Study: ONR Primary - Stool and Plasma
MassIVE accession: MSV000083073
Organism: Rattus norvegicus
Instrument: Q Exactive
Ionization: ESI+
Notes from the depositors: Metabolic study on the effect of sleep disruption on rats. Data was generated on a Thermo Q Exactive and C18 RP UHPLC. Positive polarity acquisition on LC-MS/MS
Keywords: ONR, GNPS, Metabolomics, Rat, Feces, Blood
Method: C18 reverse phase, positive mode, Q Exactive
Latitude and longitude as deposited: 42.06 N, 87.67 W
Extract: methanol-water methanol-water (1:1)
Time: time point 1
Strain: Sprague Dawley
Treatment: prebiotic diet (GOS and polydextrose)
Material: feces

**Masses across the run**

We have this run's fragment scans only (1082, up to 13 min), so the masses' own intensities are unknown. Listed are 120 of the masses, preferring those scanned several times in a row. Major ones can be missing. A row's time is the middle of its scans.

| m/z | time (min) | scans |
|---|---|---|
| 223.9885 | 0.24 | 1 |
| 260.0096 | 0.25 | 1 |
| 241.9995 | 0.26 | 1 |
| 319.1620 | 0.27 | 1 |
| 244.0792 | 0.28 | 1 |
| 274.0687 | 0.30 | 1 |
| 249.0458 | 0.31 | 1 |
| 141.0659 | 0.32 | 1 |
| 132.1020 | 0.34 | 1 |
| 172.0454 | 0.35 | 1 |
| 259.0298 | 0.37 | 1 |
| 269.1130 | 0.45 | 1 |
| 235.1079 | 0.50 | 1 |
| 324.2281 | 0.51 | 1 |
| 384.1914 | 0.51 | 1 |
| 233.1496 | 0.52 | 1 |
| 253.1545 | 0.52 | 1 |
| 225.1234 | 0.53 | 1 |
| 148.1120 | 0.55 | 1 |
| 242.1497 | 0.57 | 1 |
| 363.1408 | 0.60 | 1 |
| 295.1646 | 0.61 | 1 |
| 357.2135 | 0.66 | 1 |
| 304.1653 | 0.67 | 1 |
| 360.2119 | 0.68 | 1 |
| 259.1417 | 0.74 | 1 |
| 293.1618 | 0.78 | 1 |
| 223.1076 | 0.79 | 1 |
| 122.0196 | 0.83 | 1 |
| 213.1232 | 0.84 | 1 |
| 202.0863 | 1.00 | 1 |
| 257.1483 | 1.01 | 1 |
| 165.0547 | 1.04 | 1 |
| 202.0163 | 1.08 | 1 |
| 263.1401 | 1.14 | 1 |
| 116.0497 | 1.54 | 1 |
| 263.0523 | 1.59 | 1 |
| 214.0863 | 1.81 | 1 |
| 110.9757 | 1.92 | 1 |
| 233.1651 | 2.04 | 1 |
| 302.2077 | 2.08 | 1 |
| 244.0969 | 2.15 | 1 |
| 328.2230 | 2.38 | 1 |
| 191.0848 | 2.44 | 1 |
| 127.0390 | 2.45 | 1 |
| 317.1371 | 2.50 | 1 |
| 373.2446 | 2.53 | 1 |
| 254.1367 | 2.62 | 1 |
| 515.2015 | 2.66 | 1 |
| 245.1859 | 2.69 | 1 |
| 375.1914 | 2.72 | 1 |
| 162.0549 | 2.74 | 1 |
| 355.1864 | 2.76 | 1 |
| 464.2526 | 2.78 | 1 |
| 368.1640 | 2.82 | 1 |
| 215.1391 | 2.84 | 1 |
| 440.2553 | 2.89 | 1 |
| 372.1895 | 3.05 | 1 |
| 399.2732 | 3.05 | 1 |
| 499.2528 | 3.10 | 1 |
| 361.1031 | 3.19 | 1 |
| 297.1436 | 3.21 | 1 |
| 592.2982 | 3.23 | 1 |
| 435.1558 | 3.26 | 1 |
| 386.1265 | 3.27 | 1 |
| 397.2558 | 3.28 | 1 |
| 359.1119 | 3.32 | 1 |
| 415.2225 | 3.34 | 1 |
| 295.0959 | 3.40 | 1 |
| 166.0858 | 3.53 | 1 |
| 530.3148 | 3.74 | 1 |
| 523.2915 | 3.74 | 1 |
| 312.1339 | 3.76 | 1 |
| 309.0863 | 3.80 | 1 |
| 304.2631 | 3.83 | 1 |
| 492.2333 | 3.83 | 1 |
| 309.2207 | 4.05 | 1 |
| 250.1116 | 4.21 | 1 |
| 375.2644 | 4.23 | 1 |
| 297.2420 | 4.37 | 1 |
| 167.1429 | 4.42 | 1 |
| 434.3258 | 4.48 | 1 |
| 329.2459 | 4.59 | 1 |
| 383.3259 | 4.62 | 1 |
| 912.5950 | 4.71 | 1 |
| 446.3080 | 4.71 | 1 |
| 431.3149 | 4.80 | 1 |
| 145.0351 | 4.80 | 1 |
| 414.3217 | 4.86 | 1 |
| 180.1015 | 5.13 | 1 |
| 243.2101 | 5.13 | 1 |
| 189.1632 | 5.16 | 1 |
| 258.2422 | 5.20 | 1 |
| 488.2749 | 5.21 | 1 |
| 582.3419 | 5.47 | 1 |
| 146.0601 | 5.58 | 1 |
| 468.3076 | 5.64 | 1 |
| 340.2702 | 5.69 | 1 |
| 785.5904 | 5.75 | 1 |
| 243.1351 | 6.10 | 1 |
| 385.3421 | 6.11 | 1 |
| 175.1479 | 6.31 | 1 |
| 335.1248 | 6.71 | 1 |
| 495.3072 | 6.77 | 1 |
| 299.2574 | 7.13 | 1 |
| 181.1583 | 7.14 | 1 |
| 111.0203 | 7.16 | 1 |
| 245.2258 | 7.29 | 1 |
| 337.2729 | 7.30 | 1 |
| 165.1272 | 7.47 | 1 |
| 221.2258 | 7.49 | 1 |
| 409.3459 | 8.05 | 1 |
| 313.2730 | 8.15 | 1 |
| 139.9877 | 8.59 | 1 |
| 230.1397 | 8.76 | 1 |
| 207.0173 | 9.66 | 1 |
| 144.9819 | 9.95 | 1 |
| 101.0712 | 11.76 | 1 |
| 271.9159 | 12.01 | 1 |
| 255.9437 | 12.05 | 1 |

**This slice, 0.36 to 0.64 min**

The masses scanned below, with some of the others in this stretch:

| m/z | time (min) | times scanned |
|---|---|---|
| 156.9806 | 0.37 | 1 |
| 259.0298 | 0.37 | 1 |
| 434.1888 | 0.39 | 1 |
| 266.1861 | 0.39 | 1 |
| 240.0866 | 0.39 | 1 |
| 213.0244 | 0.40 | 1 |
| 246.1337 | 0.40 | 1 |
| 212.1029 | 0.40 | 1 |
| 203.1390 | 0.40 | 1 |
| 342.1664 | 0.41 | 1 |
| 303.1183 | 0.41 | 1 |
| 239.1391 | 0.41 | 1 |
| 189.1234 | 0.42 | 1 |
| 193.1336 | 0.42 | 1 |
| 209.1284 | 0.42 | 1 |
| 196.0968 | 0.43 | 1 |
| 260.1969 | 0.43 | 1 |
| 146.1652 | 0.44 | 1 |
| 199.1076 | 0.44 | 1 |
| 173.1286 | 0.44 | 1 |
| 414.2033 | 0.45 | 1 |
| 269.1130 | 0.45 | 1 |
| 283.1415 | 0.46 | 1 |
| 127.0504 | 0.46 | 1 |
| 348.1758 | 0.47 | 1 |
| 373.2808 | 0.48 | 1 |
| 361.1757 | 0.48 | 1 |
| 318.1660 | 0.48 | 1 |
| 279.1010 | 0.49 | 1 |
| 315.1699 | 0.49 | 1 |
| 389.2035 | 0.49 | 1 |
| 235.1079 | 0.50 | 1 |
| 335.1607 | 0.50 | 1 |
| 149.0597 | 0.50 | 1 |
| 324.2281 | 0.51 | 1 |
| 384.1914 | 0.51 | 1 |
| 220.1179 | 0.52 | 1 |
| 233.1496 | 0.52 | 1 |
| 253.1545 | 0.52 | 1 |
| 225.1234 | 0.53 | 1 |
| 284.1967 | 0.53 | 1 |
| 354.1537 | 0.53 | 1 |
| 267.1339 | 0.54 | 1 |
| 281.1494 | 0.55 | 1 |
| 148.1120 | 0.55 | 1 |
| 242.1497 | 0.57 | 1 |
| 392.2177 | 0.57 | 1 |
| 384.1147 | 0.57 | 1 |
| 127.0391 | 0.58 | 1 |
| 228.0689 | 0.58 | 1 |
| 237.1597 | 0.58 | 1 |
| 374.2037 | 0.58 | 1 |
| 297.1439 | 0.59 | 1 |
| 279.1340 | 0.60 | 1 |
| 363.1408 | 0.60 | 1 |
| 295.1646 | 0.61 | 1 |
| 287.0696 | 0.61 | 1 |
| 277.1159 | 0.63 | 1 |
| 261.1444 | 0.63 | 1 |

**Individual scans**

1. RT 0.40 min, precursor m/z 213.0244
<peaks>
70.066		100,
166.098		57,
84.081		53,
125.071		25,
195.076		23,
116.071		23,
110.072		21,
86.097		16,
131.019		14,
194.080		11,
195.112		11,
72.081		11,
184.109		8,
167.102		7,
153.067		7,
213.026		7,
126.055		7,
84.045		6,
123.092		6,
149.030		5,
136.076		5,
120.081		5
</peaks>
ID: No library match. No confident formula.

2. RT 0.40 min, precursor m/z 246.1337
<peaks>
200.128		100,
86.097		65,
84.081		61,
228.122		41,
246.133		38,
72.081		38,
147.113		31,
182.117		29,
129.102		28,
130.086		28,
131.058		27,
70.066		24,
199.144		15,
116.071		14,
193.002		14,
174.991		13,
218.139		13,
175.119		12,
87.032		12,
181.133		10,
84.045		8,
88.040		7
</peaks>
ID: The ion is C11H20NO5+.
Assigned peaks:
70.066 C4H8N+
72.081 C4H10N+
84.045 C4H6NO+
84.081 C5H10N+
86.097 C5H12N+
88.040 C3H6NO2+
116.071 C5H10NO2+
130.086 C6H12NO2+
182.117 C10H16NO2+ loss of CH2O2 + H2O
200.128 C10H18NO3+ loss of CH2O2
218.139 C10H20NO4+ loss of CO
246.133 C11H20NO5+ (precursor)

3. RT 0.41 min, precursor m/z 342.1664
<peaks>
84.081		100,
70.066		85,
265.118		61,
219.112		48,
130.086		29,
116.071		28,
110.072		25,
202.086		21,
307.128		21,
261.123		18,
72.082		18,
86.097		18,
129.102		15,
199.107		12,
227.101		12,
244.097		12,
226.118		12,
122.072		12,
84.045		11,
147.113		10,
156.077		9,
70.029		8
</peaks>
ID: Reads as metal adduct ion.

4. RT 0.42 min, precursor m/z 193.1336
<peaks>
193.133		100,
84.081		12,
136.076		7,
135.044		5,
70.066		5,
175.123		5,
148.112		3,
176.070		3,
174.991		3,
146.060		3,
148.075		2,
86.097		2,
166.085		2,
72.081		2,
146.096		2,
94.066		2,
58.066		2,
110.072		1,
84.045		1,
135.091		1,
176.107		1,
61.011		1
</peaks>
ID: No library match. No confident formula. Losses from the precursor: H2O to 175.123, CH3NO to 148.112, C2H7N to 148.075. Small ions: 148.112 C10H14N+, 146.096 C10H12N+, 136.076 C8H10NO+, 135.091 C8H11N2+, 94.066 C6H8N+, 86.097 C5H12N+, 84.081 C5H10N+, 84.045 C4H6NO+, 72.081 C4H10N+, 70.066 C4H8N+, 58.066 C3H8N+.

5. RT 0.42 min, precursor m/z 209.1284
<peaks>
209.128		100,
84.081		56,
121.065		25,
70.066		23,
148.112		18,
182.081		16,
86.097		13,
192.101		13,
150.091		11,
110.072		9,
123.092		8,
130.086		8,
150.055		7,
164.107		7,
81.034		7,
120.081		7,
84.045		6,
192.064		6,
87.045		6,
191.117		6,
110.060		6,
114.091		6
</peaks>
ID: The ion is C11H17N2O2+. This scan alone may not settle the call.
Assigned peaks:
70.066 C4H8N+
81.034 C5H5O+
84.045 C4H6NO+
84.081 C5H10N+
86.097 C5H12N+
87.045 C4H7O2+
110.060 C6H8NO+ loss of C5H9NO
114.091 C6H12NO+ loss of C5H5NO
120.081 C8H10N+ loss of C3H7NO2
121.065 C8H9O+ loss of C3H8N2O
123.092 C7H11N2+ loss of C4H6O2
130.086 C6H12NO2+ loss of C5H5N
148.112 C10H14N+ loss of CH3NO2
150.055 C8H8NO2+ loss of C3H9N
150.091 C9H12NO+ loss of C2H5NO
164.107 C10H14NO+ loss of CH3NO
209.128 C11H17N2O2+ (precursor)

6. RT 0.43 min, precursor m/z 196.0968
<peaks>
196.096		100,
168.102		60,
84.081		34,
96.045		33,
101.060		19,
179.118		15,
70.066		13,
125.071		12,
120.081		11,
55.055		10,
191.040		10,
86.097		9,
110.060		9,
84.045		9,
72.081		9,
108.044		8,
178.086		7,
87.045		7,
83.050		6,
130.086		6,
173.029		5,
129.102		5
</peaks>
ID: The ion is C10H14NO3+.
Assigned peaks:
55.055 C4H7+
70.066 C4H8N+
72.081 C4H10N+
83.050 C5H7O+
84.045 C4H6NO+
84.081 C5H10N+
87.045 C4H7O2+
96.045 C5H6NO+
101.060 C5H9O2+ loss of C5H5NO
108.044 C6H6NO+ loss of C4H8O2
110.060 C6H8NO+ loss of C4H6O2
120.081 C8H10N+ loss of C2H4O3
130.086 C6H12NO2+ loss of C4H2O
168.102 C9H14NO2+ loss of CO
178.086 C10H12NO2+ loss of H2O
196.096 C10H14NO3+ (precursor)

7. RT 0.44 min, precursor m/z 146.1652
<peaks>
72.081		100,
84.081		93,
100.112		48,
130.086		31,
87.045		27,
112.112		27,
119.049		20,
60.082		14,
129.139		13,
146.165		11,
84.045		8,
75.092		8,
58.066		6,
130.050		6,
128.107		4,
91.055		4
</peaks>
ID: [M+H]+ of C7H19N3, probably spermidine, NCCCCNCCCN.

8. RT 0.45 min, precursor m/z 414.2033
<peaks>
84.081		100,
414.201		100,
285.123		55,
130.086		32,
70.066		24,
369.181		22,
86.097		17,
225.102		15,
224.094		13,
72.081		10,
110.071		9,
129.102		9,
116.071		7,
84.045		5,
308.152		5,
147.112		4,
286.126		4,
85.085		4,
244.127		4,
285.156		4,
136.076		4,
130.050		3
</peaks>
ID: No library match. No confident formula. Small ions: 130.086 C6H12NO2+, 129.102 C6H13N2O+, 116.071 C5H10NO2+, 110.071 C5H8N3+, 86.097 C5H12N+, 84.081 C5H10N+, 72.081 C4H10N+, 70.066 C4H8N+.

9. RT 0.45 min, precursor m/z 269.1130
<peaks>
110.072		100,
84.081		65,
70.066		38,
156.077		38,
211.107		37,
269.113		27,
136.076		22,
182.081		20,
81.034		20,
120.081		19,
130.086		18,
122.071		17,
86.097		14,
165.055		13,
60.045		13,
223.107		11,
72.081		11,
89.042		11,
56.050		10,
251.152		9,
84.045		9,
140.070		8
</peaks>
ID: Best ion formula, uncertain: C12H17N2O5+.
Assigned peaks:
56.050 C3H6N+
60.045 C2H6NO+
70.066 C4H8N+
72.081 C4H10N+
81.034 C5H5O+
84.045 C4H6NO+
84.081 C5H10N+
86.097 C5H12N+
120.081 C8H10N+
130.086 C6H12NO2+
136.076 C8H10NO+
140.070 C7H10NO2+
165.055 C9H9O3+
182.081 C9H12NO3+ loss of C3H5NO2
211.107 C10H15N2O3+ loss of C2H2O2
223.107 C11H15N2O3+ loss of CH2O2
269.113 C12H17N2O5+ (precursor)

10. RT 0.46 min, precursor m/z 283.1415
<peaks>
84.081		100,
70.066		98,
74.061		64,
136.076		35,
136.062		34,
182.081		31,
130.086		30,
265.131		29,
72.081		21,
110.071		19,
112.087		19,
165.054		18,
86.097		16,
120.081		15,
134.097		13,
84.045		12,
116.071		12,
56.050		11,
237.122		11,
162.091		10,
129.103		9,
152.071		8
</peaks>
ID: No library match. No confident formula. Losses from the precursor: H2O to 265.131. Small ions: 152.071 C8H10NO2+, 136.076 C8H10NO+, 136.062 C5H6N5+, 134.097 C9H12N+, 130.086 C6H12NO2+, 129.103 C6H13N2O+, 120.081 C8H10N+, 116.071 C5H10NO2+, 112.087 C5H10N3+, 110.071 C5H8N3+, 86.097 C5H12N+, 84.081 C5H10N+, 84.045 C4H6NO+, 74.061 C3H8NO+, 72.081 C4H10N+, 70.066 C4H8N+, 56.050 C3H6N+.

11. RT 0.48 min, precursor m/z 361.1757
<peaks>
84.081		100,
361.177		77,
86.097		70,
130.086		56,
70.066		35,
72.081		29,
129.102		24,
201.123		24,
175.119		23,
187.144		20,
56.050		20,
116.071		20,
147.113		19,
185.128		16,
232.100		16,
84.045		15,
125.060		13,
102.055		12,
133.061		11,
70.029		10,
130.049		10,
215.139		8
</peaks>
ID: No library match. Formula candidates: C19H25N2O5+, score 0.22. Small ions: 147.113 C6H15N2O2+, 130.086 C6H12NO2+, 129.102 C6H13N2O+, 125.060 C7H9O2+, 116.071 C5H10NO2+, 102.055 C4H8NO2+, 86.097 C5H12N+, 84.081 C5H10N+, 84.045 C4H6NO+, 72.081 C4H10N+, 70.066 C4H8N+, 70.029 C3H4NO+.

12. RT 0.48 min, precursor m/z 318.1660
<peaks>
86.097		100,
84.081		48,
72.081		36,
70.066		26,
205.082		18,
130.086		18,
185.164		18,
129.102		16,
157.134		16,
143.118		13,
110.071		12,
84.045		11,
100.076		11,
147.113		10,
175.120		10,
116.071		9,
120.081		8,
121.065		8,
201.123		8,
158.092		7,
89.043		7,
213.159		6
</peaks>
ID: Likely formula C13H23N3O6 ([M+H]+, ion C13H24N3O6+).
Assigned peaks:
70.066 C4H8N+
72.081 C4H10N+
84.045 C4H6NO+
84.081 C5H10N+
86.097 C5H12N+
100.076 C5H10NO+
110.071 C5H8N3+
116.071 C5H10NO2+
120.081 C8H10N+
121.065 C8H9O+
129.102 C6H13N2O+
130.086 C6H12NO2+
143.118 C7H15N2O+
147.113 C6H15N2O2+
157.134 C8H17N2O+
158.092 C6H12N3O2+
185.164 C10H21N2O+
205.082 C7H13N2O5+
213.159 C11H21N2O2+

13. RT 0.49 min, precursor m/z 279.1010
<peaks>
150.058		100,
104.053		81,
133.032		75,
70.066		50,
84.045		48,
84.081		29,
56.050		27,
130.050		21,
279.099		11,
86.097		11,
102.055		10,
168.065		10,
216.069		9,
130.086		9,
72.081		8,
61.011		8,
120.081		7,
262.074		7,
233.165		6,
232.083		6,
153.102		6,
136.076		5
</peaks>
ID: Level 3: C10H18N2O5S | [M+H]+ | gamma-Glutamylmethionine or isomer | CSCCC(N=C(O)CCC(N)C(=O)O)C(=O)O.
Assigned peaks:
56.050 C3H6N+
61.011 C2H5S+
84.045 C4H6NO+
102.055 C4H8NO2+
104.053 C4H10NS+
130.050 C5H8NO3+
133.032 C5H9O2S+
150.058 C5H12NO2S+
168.065 C8H10NO3+
216.069 C9H14NO3S+ loss of CH5NO2
262.074 C10H16NO5S+ loss of NH3
279.099 C10H19N2O5S+ (precursor)

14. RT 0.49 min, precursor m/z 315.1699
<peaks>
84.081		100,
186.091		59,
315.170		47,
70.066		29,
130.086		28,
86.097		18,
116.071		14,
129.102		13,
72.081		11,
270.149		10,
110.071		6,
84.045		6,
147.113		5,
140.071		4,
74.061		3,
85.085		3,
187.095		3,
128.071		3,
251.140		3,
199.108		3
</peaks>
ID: Best ion formula, uncertain: C18H23N2O3+. This spectrum alone may not be enough to confirm it.
Assigned peaks:
70.066 C4H8N+
72.081 C4H10N+
84.045 C4H6NO+
84.081 C5H10N+
86.097 C5H12N+
116.071 C5H10NO2+
129.102 C6H13N2O+
130.086 C6H12NO2+
140.071 C7H10NO2+
147.113 C6H15N2O2+
186.091 C12H12NO+
270.149 C17H20NO2+ loss of CH3NO
315.170 C18H23N2O3+ (precursor)

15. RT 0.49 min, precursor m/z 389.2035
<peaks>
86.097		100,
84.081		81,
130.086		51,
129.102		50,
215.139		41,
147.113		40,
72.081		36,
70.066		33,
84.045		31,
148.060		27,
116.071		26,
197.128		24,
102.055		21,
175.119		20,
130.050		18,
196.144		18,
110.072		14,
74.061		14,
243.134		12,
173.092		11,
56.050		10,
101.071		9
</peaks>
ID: Tentatively Gln-Leu-Glu, CC(C)CC(NC(=O)C(N)CCC(N)=O)C(=O)NC(CCC(=O)O)C(=O)O or a related isomer (C16H28N4O7, [M+H]+). Class: Polypeptides.
Assigned peaks:
56.050 C3H6N+
70.066 C4H8N+
72.081 C4H10N+
74.061 C3H8NO+
84.045 C4H6NO+
84.081 C5H10N+
86.097 C5H12N+
101.071 C4H9N2O+
102.055 C4H8NO2+
110.072 C5H8N3+
116.071 C5H10NO2+
129.102 C6H13N2O+
130.050 C5H8NO3+
130.086 C6H12NO2+
147.113 C6H15N2O2+
148.060 C5H10NO4+
173.092 C7H13N2O3+
175.119 C6H15N4O2+
196.144 C10H18N3O+
197.128 C10H17N2O2+
215.139 C10H19N2O3+
243.134 C11H19N2O4+

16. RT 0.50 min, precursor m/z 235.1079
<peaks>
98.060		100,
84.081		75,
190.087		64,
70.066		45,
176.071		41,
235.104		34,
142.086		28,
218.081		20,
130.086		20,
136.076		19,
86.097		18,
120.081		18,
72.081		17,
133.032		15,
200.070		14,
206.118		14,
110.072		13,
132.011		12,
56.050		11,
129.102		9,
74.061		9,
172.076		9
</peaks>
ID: Best ion formula, uncertain: C12H15N2O3+.
Ranked candidates for C12H14N2O3 [M+H]+:
O=C1CCCC(C(=O)Nc2ccccc2O)N1 (in silico) 7%
cyclo(L-Tyr-Ala), CC1NC(=O)C(Cc2ccc(O)cc2)NC1=O 4%
something else 89%
Assigned peaks:
56.050 C3H6N+
70.066 C4H8N+
72.081 C4H10N+
74.061 C3H8NO+
84.081 C5H10N+
98.060 C5H8NO+
120.081 C8H10N+
130.086 C6H12NO2+
136.076 C8H10NO+ loss of C4H5NO2
142.086 C7H12NO2+ loss of C5H3NO
172.076 C11H10NO+ loss of CH5NO2
176.071 C10H10NO2+ loss of C2H5NO
190.087 C11H12NO2+ loss of CH3NO
200.070 C12H10NO2+ loss of H2O + NH3
218.081 C12H12NO3+ loss of NH3

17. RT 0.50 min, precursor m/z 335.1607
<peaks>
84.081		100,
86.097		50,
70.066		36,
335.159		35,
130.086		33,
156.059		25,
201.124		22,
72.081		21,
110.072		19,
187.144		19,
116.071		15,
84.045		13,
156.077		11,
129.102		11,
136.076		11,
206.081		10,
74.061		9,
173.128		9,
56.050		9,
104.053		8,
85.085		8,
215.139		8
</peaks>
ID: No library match. Formula candidates: C17H23N2O5+, score 0.20. Small ions: 156.077 C6H10N3O2+, 136.076 C8H10NO+, 130.086 C6H12NO2+, 129.102 C6H13N2O+, 116.071 C5H10NO2+, 110.072 C5H8N3+, 86.097 C5H12N+, 84.081 C5H10N+, 84.045 C4H6NO+, 74.061 C3H8NO+, 72.081 C4H10N+, 70.066 C4H8N+.

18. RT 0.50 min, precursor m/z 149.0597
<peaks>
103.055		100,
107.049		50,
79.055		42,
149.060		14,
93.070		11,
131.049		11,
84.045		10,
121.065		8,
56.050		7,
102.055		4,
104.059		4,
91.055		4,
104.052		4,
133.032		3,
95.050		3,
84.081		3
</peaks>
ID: Likely formula C9H8O2 ([M+H]+, ion C9H9O2+).
Assigned peaks:
79.055 C6H7+ loss of C3H2O2
93.070 C7H9+ loss of C2O2
103.055 C8H7+ loss of CH2O2
107.049 C7H7O+ loss of C2H2O
121.065 C8H9O+ loss of CO
131.049 C9H7O+ loss of H2O
149.060 C9H9O2+ (precursor)

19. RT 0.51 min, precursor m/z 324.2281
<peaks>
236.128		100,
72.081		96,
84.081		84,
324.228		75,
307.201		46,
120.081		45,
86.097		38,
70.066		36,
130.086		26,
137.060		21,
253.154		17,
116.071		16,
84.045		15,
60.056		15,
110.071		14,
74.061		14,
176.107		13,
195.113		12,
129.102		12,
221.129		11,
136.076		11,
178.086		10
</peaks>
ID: Likely formula C17H29N3O3 ([M+H]+, ion C17H30N3O3+).
Ranked candidates for C17H29N3O3 [M+H]+:
COc1cc(CCC(=O)NCCCCNCCCN)ccc1O (in silico) 8%
COc1cc(CCC(=O)NCCCNCCCCN)ccc1O (in silico) 6%
COc1ccc(CCC(=O)NCCCNCCCCN)cc1O (in silico) 3%
something else 83%
Assigned peaks:
70.066 C4H8N+
72.081 C4H10N+
74.061 C3H8NO+
84.045 C4H6NO+
84.081 C5H10N+
86.097 C5H12N+
110.071 C5H8N3+
116.071 C5H10NO2+
120.081 C8H10N+
129.102 C6H13N2O+
130.086 C6H12NO2+
136.076 C8H10NO+
137.060 C8H9O2+
176.107 C11H14NO+
178.086 C10H12NO2+
195.113 C10H15N2O2+
221.129 C12H17N2O2+
236.128 C13H18NO3+ loss of C4H12N2
307.201 C17H27N2O3+ loss of NH3
324.228 C17H30N3O3+ (precursor)

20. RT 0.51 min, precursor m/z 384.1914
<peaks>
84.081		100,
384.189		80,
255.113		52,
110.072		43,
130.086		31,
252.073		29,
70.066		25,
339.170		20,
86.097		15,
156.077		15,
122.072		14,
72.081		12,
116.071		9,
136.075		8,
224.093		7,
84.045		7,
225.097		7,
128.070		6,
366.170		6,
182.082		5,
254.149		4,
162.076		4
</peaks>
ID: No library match. Formula candidates: C21H26N3O4+, score 0.67. Top candidate: [M+H]+ of C21H25N3O4. Assuming C21H26N3O4+: fragment formulas: 339.170 C20H23N2O3+, 255.113 C15H15N2O2+, 224.093 C11H14NO4+, 182.082 C9H12NO3+, 162.076 C6H12NO4+, 156.077 C6H10N3O2+, 136.075 C8H10NO+, 130.086 C6H12NO2+, 128.070 C6H10NO2+, 122.072 C6H8N3+, 116.071 C5H10NO2+, 110.072 C5H8N3+, 86.097 C5H12N+, 84.081 C5H10N+, 84.045 C4H6NO+, 72.081 C4H10N+, 70.066 C4H8N+.

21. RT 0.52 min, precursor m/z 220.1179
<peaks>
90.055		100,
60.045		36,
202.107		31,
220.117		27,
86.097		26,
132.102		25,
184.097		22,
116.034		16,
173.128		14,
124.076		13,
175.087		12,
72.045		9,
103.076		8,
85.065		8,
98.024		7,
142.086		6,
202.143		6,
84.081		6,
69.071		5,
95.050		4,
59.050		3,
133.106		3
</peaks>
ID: Formula C9H17NO5, ion [M+H]+. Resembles pantothenic acid (CC(C)(CO)C(O)C(=O)NCCC(=O)O) but not peak for peak; possibly an isomer.
Assigned peaks:
59.050 C3H7O+
69.071 C5H9+
72.045 C3H6NO+
85.065 C5H9O+
86.097 C5H12N+
90.055 C3H8NO2+
95.050 C6H7O+
98.024 C4H4NO2+
103.076 C5H11O2+
116.034 C4H6NO3+
124.076 C7H10NO+
142.086 C7H12NO2+ loss of C2H6O3
184.097 C9H14NO3+ loss of 2 H2O
202.107 C9H16NO4+ loss of H2O
220.117 C9H18NO5+ (precursor)

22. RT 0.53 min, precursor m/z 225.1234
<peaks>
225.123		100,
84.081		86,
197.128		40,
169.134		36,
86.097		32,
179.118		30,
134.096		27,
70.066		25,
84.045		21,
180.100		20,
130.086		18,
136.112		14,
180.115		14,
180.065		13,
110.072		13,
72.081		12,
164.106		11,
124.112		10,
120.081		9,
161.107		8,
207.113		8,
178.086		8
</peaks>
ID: Likely formula C11H16N2O3 ([M+H]+, ion C11H17N2O3+).
Ranked candidates for C11H16N2O3 [M+H]+:
2-amino-6-(2-formylpyrrol-1-yl)hexanoic acid, NC(CCCCn1cccc1C=O)C(=O)O 25%
something else 75%
Assigned peaks:
70.066 C4H8N+
72.081 C4H10N+
84.045 C4H6NO+
84.081 C5H10N+
86.097 C5H12N+
120.081 C8H10N+
124.112 C8H14N+
130.086 C6H12NO2+ loss of C5H5NO
134.096 C9H12N+ loss of C2H5NO3
136.112 C9H14N+ loss of C2H3NO3
161.107 C10H13N2+ loss of CH2O2 + H2O
169.134 C9H17N2O+ loss of C2O2
178.086 C10H12NO2+ loss of CH5NO
179.118 C10H15N2O+ loss of CH2O2
180.065 C9H10NO3+ loss of C2H7N
197.128 C10H17N2O2+ loss of CO
207.113 C11H15N2O2+ loss of H2O
225.123 C11H17N2O3+ (precursor)

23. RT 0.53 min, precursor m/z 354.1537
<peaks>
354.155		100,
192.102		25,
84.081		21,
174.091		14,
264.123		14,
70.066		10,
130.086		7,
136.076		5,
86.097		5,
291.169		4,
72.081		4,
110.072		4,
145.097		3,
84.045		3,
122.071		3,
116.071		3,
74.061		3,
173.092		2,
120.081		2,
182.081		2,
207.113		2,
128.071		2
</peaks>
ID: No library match. No confident formula. Losses from the precursor: C6H10O5 to 192.102, C6H12O6 to 174.091. Small ions: 173.092 C7H13N2O3+, 145.097 C6H13N2O2+, 136.076 C8H10NO+, 130.086 C6H12NO2+, 128.071 C6H10NO2+, 122.071 C6H8N3+, 120.081 C8H10N+, 116.071 C5H10NO2+, 86.097 C5H12N+, 84.081 C5H10N+, 84.045 C4H6NO+, 74.061 C3H8NO+, 72.081 C4H10N+, 70.066 C4H8N+.

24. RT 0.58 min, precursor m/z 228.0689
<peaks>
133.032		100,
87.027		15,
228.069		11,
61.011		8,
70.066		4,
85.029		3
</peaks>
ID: Best ion formula, uncertain: C10H14NO3S+.
Ranked candidates for C10H14NO3S [M]+:
CSCCC(C(=O)O)[n+]1cccc(O)c1 (in silico) 17%
something else 83%
Assigned peaks:
61.011 C2H5S+
70.066 C4H8N+
87.027 C4H7S+
133.032 C5H9O2S+ loss of C5H5NO
228.069 C10H14NO3S+ (precursor)

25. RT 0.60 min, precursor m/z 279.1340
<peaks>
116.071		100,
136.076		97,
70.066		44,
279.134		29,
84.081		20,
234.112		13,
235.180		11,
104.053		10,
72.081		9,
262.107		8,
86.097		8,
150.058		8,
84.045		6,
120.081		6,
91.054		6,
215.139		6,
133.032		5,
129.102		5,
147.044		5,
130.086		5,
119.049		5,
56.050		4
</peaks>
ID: Tentative: tyrosyl-proline (C14H18N2O4, [M+H]+), NC(Cc1ccc(O)cc1)C(=O)N1CCCC1C(=O)O, or a close isomer.
Assigned peaks:
70.066 C4H8N+
72.081 C4H10N+
84.045 C4H6NO+
84.081 C5H10N+
86.097 C5H12N+
91.054 C7H7+
116.071 C5H10NO2+
119.049 C8H7O+
120.081 C8H10N+
136.076 C8H10NO+
147.044 C9H7O2+
234.112 C13H16NO3+ loss of CH3NO
262.107 C14H16NO4+ loss of NH3
279.134 C14H19N2O4+ (precursor)

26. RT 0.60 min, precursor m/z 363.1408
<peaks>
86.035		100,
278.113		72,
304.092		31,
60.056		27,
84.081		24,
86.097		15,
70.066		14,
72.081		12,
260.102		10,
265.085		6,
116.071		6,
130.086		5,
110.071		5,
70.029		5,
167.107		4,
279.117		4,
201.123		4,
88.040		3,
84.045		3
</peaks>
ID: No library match. No confident formula. Small ions: 130.086 C6H12NO2+, 116.071 C5H10NO2+, 86.097 C5H12N+, 84.081 C5H10N+, 72.081 C4H10N+, 70.066 C4H8N+.

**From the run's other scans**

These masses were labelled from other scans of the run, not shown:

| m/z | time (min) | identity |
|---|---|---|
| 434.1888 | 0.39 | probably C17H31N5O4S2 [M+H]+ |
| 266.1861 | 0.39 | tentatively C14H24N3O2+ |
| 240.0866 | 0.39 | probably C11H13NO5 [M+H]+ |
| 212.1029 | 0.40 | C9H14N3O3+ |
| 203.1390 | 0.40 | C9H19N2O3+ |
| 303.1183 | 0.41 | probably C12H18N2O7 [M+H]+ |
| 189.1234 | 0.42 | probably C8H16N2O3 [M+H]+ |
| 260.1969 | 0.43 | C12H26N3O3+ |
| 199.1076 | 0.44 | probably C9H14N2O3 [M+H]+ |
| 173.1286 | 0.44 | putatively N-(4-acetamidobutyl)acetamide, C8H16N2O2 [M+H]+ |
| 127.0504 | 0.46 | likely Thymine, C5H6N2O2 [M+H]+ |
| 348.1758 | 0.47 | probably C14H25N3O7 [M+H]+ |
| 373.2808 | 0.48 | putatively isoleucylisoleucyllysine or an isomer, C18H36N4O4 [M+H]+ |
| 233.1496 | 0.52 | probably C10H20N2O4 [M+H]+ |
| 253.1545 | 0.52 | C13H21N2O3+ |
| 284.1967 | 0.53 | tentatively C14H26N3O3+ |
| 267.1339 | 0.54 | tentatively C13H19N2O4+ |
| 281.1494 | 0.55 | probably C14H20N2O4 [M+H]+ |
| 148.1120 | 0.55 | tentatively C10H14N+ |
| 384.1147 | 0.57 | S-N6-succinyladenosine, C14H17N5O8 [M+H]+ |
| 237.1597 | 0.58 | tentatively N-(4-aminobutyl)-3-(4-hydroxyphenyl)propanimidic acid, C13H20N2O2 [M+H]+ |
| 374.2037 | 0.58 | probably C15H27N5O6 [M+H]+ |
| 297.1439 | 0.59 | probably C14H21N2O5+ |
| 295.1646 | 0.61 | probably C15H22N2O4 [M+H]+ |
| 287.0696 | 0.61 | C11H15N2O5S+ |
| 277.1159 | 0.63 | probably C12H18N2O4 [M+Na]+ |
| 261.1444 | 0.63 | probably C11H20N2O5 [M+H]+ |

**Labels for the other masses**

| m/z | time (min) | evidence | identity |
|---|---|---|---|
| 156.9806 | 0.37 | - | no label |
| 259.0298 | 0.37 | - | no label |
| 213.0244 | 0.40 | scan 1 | no label |
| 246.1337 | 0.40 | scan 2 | C11H20NO5+ |
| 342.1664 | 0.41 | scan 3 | probably a metal adduct ion |
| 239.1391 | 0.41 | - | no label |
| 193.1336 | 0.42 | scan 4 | no label |
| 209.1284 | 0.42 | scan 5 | probably C11H17N2O2+ |
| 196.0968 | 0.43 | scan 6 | C10H14NO3+ |
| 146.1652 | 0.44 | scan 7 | likely spermidine, C7H19N3 [M+H]+ |
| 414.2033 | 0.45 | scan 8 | no label |
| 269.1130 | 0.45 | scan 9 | tentatively C12H17N2O5+ |
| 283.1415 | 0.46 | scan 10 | no label |
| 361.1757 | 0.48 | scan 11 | no label |
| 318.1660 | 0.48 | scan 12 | probably C13H23N3O6 [M+H]+ |
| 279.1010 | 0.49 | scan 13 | tentatively gamma-Glutamylmethionine or an isomer, C10H18N2O5S [M+H]+ |
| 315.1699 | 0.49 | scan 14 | tentatively C18H23N2O3+ |
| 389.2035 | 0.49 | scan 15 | tentatively Gln-Leu-Glu or an isomer, C16H28N4O7 [M+H]+ |
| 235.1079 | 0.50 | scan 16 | tentatively C12H15N2O3+ |
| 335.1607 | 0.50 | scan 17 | no label |
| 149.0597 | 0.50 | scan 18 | probably C9H8O2 [M+H]+ |
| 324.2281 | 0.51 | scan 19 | probably C17H29N3O3 [M+H]+ |
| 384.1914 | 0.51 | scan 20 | no label |
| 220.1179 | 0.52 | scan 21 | tentatively pantothenic acid or an isomer, C9H17NO5 [M+H]+ |
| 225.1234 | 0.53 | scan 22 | probably C11H16N2O3 [M+H]+ |
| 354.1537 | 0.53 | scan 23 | no label |
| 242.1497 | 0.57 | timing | probably [M+NH4]+ of the molecule that gives 225.1234 (C11H16N2O3) |
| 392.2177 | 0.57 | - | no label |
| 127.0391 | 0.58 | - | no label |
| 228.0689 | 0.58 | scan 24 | tentatively C10H14NO3S+ |
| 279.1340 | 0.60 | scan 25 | tentatively tyrosyl-proline or an isomer, C14H18N2O4 [M+H]+ |
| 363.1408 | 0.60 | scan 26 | no label |

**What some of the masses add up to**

- At 0.53 min, 2 masses probably come from one molecule, C11H16N2O3: 225.1234 [M+H]+ and 242.1497 [M+NH4]+.